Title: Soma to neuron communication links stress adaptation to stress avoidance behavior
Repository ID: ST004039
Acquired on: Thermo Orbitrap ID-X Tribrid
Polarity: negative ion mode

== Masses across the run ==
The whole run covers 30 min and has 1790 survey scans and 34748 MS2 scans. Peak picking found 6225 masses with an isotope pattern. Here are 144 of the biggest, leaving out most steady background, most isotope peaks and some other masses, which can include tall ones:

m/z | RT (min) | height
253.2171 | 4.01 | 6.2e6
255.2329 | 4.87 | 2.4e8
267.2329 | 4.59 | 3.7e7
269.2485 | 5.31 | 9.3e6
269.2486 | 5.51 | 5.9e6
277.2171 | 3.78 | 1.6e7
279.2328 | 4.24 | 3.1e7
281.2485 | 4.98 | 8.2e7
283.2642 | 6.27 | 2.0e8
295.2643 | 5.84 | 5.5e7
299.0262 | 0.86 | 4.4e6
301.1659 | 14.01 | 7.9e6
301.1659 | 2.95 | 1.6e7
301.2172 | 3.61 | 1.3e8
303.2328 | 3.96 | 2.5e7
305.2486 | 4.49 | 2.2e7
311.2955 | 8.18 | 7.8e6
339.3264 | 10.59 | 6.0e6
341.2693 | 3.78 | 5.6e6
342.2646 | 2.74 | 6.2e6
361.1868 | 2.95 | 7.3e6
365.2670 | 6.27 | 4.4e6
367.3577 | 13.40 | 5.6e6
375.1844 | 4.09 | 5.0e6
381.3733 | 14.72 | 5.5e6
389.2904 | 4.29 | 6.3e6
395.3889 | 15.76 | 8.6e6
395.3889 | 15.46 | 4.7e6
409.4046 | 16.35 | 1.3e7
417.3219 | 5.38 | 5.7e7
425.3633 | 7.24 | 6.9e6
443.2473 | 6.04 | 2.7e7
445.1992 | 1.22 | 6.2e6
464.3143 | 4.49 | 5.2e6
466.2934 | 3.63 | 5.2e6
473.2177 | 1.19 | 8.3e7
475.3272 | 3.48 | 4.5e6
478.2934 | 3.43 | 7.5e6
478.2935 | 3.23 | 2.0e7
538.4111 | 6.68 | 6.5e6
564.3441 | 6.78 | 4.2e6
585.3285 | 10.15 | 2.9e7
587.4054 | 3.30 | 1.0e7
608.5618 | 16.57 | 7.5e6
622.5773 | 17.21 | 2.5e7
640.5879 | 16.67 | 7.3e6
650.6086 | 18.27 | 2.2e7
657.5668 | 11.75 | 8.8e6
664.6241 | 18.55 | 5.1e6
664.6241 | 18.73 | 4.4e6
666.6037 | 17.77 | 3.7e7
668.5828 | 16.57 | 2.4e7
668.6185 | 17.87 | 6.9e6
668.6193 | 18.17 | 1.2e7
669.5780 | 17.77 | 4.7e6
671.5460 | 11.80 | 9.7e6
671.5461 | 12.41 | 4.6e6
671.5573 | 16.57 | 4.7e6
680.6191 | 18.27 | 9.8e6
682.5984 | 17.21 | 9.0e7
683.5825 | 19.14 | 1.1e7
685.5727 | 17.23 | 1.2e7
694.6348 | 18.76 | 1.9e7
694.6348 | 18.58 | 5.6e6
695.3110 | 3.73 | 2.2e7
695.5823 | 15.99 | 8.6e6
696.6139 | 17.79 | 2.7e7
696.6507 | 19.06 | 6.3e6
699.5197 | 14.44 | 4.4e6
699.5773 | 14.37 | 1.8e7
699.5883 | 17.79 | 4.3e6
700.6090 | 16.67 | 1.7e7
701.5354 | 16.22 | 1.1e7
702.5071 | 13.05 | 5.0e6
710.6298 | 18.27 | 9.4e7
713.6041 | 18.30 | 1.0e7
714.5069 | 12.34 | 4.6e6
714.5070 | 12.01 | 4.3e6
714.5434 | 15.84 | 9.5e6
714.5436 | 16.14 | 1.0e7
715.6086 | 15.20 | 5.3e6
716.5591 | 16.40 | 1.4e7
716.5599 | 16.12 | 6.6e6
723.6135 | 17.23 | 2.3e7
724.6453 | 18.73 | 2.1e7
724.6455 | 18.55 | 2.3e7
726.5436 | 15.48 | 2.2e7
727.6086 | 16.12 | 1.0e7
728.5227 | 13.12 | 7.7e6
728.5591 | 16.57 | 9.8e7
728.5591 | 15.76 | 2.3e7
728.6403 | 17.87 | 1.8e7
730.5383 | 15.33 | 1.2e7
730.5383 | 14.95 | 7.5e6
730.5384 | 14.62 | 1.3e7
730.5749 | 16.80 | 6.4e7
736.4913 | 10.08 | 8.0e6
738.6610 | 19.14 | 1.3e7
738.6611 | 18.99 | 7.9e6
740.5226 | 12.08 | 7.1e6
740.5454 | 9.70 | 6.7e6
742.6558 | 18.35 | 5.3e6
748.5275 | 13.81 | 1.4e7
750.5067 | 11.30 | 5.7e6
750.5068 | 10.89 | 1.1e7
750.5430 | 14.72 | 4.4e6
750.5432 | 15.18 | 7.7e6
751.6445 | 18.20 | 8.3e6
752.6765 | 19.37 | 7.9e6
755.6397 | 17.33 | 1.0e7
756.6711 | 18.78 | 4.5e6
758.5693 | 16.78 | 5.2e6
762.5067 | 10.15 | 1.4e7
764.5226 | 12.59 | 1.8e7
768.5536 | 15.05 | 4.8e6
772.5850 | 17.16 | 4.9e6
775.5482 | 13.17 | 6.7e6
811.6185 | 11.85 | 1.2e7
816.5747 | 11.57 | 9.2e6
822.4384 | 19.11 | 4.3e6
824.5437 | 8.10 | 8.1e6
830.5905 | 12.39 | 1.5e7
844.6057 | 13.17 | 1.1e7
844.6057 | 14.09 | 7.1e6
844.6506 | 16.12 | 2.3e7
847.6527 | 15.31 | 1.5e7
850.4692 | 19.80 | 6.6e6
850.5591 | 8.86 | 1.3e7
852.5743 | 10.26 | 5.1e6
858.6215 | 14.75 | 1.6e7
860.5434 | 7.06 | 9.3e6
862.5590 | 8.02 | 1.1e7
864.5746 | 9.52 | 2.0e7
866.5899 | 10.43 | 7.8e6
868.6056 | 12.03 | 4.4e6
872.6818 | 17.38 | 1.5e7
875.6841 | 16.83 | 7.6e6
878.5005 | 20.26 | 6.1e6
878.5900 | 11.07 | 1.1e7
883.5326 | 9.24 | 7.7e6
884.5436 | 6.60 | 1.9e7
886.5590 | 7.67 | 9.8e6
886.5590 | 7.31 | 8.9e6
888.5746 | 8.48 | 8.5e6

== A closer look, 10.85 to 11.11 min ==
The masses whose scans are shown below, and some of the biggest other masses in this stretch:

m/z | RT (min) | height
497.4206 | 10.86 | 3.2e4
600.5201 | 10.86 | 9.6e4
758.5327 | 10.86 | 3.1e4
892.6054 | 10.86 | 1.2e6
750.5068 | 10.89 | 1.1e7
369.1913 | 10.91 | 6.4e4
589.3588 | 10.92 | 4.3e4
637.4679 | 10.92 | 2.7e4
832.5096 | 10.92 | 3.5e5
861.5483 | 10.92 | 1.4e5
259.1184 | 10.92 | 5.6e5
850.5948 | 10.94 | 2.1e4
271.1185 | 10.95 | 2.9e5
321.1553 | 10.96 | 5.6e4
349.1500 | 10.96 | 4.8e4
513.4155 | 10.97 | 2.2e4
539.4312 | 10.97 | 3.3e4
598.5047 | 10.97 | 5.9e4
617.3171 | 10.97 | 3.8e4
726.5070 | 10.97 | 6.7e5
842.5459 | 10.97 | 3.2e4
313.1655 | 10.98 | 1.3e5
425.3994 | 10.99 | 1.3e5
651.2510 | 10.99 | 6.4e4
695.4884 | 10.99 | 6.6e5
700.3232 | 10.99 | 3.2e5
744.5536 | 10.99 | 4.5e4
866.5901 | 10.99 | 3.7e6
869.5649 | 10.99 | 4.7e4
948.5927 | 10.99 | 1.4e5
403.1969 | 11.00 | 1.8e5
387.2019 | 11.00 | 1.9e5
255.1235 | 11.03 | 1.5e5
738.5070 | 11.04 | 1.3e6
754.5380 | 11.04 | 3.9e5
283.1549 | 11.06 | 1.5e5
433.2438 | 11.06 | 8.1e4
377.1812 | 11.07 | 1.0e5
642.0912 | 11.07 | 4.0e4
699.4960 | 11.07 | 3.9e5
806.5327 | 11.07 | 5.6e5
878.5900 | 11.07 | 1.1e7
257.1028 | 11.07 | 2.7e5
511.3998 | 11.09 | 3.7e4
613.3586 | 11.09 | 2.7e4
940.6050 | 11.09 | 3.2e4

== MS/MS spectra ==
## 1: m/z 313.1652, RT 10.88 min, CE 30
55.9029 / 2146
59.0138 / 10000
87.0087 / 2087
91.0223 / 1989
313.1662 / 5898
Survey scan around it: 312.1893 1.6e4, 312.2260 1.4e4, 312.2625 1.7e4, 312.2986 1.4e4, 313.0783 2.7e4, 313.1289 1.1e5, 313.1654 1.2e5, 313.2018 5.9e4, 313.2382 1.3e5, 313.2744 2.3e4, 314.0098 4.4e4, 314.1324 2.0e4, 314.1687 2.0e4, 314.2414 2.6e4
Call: Ion formula probably C16H25O6-. The spectrum may be mixed.

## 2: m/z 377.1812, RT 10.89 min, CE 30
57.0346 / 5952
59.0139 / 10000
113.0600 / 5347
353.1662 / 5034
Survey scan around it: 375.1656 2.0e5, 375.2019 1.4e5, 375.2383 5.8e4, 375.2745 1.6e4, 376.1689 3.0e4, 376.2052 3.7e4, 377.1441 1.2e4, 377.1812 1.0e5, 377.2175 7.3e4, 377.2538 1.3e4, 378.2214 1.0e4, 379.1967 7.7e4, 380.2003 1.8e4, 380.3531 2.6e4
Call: Ion formula probably C17H29O9-.

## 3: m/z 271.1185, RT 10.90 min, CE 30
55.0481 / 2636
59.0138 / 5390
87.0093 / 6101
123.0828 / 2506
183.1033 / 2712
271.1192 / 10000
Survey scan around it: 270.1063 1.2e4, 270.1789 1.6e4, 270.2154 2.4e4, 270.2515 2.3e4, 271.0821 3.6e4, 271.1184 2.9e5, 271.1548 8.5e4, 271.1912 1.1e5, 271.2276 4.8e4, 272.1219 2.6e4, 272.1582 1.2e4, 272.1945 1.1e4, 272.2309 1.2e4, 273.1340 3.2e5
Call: Ion formula probably C13H19O6-.

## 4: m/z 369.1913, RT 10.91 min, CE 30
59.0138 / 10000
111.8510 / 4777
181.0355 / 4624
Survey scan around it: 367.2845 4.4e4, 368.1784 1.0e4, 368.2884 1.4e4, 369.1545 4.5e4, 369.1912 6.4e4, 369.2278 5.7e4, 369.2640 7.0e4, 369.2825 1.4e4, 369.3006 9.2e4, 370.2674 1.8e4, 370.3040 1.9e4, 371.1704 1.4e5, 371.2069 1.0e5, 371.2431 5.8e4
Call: Ion formula probably C19H29O7-. The spectrum may be mixed.

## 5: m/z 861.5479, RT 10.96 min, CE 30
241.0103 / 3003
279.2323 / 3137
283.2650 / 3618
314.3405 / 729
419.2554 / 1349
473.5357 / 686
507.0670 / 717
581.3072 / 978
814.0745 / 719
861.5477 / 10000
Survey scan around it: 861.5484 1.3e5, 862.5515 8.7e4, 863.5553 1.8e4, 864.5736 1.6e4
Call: C45H82O13P-; most likely C45H83O13P as [M-H]-. No structure assigned. Likely class: Glycerophospholipids.

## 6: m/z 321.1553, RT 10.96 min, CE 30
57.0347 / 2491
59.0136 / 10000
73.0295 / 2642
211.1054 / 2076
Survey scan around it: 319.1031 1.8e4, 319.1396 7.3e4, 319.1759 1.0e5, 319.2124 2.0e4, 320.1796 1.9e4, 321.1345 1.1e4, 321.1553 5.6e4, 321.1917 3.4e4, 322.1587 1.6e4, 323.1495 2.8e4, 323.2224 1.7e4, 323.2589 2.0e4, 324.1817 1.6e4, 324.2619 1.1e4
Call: Composition C14H25O8-; not identified further.

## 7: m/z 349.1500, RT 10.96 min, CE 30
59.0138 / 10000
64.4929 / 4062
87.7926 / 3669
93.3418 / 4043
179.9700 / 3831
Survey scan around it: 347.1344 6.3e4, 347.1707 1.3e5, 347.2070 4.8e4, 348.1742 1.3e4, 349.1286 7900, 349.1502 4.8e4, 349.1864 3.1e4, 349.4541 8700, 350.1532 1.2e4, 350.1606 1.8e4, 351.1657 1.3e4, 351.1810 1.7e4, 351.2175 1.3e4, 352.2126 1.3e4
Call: Composition C15H25O9-; not identified further. This ion alone may not settle the call. Some main peaks are unassigned, so the spectrum may be mixed.

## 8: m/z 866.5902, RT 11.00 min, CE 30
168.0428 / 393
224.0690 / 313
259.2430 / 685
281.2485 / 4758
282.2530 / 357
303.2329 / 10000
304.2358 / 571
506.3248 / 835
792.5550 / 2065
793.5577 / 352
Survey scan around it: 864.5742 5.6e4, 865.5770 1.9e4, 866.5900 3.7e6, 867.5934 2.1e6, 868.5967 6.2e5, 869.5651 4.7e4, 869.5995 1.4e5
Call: [M+CH3COO]- of PC 18:1_20:4, C46H82NO8P (rule-based lipid annotation). Chain lengths come from the fragments; sn-positions and double-bond positions are open.

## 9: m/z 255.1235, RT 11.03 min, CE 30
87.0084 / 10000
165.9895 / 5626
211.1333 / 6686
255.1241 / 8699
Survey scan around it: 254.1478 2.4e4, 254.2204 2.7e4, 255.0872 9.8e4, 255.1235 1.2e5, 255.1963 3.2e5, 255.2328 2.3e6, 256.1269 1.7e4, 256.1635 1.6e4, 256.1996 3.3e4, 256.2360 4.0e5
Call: Composition C13H19O5-; not identified further.
Ranked candidates for C13H20O5 [M-H]-: Tricladic acid B, C=C(C(=O)O)C(=CCCCCC(O)CC)C(=O)O, p=6%; Tricladic acid A, C=C(C(=O)O)C(=CCCCCCC(C)O)C(=O)O, p=6%; not listed, p=88%

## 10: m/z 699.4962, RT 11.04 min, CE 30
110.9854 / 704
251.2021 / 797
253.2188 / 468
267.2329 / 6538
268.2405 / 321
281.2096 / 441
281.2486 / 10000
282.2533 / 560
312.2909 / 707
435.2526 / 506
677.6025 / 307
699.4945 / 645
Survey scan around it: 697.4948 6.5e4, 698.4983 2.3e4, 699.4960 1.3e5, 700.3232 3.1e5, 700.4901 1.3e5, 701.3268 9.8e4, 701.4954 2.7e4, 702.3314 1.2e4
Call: C39H72O8P-; most likely C39H73O8P as [M-H]-. No structure assigned. Likely class: Glycerophospholipids.
Ranked candidates for C39H73O8P [M-H]-: CCCCCCCC=CCCCCCCCC(=O)OC(COC(=O)CCCCCCCC=CCCCCCCCC)COP(=O)(O)OC, p=21%; CCCCCCCC=CCCCCCCCC(=O)OCC(COP(=O)(O)OC)OC(=O)CCCCCCCC=CCCCCCCCC, p=21%; CCCCCCC=CCC=CCCCCCCCC(=O)OC(COC(=O)CCCCCCCCCCCCCCC)COP(=O)(O)OC, p=5%; not listed, p=53%

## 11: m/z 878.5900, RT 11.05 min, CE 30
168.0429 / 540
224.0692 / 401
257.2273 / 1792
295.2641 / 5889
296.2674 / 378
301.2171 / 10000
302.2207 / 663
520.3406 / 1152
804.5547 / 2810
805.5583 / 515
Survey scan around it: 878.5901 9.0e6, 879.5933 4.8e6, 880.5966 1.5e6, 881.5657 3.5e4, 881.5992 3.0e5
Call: Fragments are those of a phosphatidylcholine. Mass fits PC 19:1_20:5, C47H82NO8P, as [M+CH3COO]-. Double-bond positions are not determined.

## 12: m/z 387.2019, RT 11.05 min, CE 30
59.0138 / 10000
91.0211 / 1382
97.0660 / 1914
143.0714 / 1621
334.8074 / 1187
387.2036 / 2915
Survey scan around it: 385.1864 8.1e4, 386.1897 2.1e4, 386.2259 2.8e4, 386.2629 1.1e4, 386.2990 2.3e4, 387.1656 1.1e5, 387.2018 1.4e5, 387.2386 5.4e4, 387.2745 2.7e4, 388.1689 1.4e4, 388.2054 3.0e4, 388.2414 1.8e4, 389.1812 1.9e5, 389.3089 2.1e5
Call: Composition C19H31O8-; not identified further.

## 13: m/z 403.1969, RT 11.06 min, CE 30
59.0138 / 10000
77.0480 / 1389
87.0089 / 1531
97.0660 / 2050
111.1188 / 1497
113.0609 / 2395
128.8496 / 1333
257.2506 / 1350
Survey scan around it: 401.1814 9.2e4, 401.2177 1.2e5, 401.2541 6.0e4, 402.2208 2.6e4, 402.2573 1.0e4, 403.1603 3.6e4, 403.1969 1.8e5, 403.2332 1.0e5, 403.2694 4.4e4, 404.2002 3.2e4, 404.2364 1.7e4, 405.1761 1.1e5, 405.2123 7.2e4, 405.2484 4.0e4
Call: Composition C19H31O9-; not identified further.

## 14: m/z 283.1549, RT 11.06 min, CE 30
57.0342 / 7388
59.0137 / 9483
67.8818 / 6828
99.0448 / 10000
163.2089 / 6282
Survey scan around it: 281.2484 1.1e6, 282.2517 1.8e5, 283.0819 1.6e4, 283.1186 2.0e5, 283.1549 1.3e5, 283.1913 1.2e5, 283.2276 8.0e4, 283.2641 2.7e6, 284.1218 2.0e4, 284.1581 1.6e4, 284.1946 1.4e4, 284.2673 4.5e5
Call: Composition C15H23O5-; not identified further.

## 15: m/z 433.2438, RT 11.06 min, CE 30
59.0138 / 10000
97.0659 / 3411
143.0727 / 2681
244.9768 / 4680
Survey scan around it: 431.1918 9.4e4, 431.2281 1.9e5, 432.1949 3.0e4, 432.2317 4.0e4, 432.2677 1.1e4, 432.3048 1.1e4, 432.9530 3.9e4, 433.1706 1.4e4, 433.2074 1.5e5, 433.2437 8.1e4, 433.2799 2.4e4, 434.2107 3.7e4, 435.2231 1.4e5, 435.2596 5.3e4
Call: Composition C21H37O9-; not identified further. This ion alone may not settle the call.

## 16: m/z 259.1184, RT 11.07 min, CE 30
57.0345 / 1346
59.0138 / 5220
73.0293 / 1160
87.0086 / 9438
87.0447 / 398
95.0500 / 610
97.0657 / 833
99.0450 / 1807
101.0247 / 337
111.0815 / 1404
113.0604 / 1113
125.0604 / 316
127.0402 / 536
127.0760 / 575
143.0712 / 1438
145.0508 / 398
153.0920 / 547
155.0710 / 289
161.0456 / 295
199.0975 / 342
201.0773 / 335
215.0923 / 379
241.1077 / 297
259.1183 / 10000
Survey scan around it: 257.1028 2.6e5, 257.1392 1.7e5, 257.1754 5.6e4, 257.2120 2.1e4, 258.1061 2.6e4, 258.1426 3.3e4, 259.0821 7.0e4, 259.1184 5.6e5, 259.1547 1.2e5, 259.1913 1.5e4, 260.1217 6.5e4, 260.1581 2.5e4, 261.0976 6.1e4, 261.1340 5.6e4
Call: Composition C12H19O6-; not identified further.

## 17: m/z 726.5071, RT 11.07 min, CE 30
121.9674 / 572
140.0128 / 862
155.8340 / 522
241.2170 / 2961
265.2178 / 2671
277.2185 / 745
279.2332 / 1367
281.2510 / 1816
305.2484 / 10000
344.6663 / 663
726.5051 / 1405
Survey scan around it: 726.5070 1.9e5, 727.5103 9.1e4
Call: [M-H]- of PE 15:0_20:3, C40H74NO8P (rule-based lipid annotation). Double-bond positions are not determined.

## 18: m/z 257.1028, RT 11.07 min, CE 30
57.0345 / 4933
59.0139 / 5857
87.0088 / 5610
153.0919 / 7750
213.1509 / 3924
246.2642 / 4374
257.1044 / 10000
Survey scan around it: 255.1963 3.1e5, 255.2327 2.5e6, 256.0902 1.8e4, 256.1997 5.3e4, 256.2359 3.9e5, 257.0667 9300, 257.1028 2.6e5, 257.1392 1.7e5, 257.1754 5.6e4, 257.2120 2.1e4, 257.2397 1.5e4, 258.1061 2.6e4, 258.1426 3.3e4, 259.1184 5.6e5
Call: Composition C12H17O6-; not identified further.

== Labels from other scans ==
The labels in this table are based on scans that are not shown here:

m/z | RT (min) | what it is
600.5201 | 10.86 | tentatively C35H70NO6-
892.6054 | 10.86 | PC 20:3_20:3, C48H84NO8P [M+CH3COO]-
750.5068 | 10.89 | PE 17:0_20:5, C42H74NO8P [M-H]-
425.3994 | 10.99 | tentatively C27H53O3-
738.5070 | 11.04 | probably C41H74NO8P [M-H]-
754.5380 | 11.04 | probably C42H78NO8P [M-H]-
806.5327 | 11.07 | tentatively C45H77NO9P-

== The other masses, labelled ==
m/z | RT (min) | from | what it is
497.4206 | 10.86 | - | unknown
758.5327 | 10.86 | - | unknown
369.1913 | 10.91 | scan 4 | tentatively C19H29O7- (the spectrum may be mixed)
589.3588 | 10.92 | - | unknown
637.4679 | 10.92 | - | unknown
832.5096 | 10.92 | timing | probably [M-H+CH3COONa]- of the molecule that gives 750.5068 (PE 17:0_20:5)
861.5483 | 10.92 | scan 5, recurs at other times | probably C45H83O13P [M-H]- (perhaps background, or a peak's tail)
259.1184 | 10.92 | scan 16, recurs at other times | C12H19O6- (perhaps background, or a peak's tail)
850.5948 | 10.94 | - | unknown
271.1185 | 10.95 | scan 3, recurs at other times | tentatively C13H19O6- (perhaps background, or a peak's tail)
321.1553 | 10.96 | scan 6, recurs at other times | C14H25O8- (perhaps background, or a peak's tail)
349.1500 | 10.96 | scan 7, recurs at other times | probably C15H25O9- (the spectrum may be mixed) (perhaps background, or a peak's tail)
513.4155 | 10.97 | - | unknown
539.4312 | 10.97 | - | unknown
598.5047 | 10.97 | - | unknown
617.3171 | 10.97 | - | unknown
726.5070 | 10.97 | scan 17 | PE 15:0_20:3, C40H74NO8P [M-H]-
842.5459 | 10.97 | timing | probably [M+Cl]- of the molecule that gives 866.5901 (PC 18:1_20:4)
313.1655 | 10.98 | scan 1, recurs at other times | tentatively C16H25O6- (the spectrum may be mixed) (perhaps background, or a peak's tail)
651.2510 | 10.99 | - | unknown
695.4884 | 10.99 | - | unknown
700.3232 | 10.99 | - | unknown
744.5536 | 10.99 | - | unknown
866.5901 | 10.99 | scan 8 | PC 18:1_20:4, C46H82NO8P [M+CH3COO]-
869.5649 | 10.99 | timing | probably [M+NO3]- of the molecule that gives 866.5901 (PC 18:1_20:4)
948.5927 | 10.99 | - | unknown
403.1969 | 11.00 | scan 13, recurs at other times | C19H31O9- (perhaps background, or a peak's tail)
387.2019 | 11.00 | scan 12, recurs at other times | C19H31O8- (perhaps background, or a peak's tail)
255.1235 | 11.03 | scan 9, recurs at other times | C13H19O5- (perhaps background, or a peak's tail)
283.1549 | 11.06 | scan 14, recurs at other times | C15H23O5- (perhaps background, or a peak's tail)
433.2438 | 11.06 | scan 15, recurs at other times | probably C21H37O9- (perhaps background, or a peak's tail)
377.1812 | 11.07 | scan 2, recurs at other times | tentatively C17H29O9- (perhaps background, or a peak's tail)
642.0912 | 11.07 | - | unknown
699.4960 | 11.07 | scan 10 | probably C39H73O8P [M-H]-
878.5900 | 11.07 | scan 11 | PC 19:1_20:5, C47H82NO8P [M+CH3COO]-
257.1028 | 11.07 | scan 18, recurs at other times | C12H17O6- (perhaps background, or a peak's tail)
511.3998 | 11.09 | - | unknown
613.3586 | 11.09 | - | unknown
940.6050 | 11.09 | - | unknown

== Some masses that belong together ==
- At 10.89 min, 2 masses probably come from one molecule, PE 17:0_20:5 (C42H74NO8P): 750.5068 [M-H]- and 832.5096 [M-H+CH3COONa]-.
- At 10.99 min, 3 masses probably come from one molecule, PC 18:1_20:4 (C46H82NO8P): 866.5901 [M+CH3COO]-, 842.5459 [M+Cl]- and 869.5649 [M+NO3]-.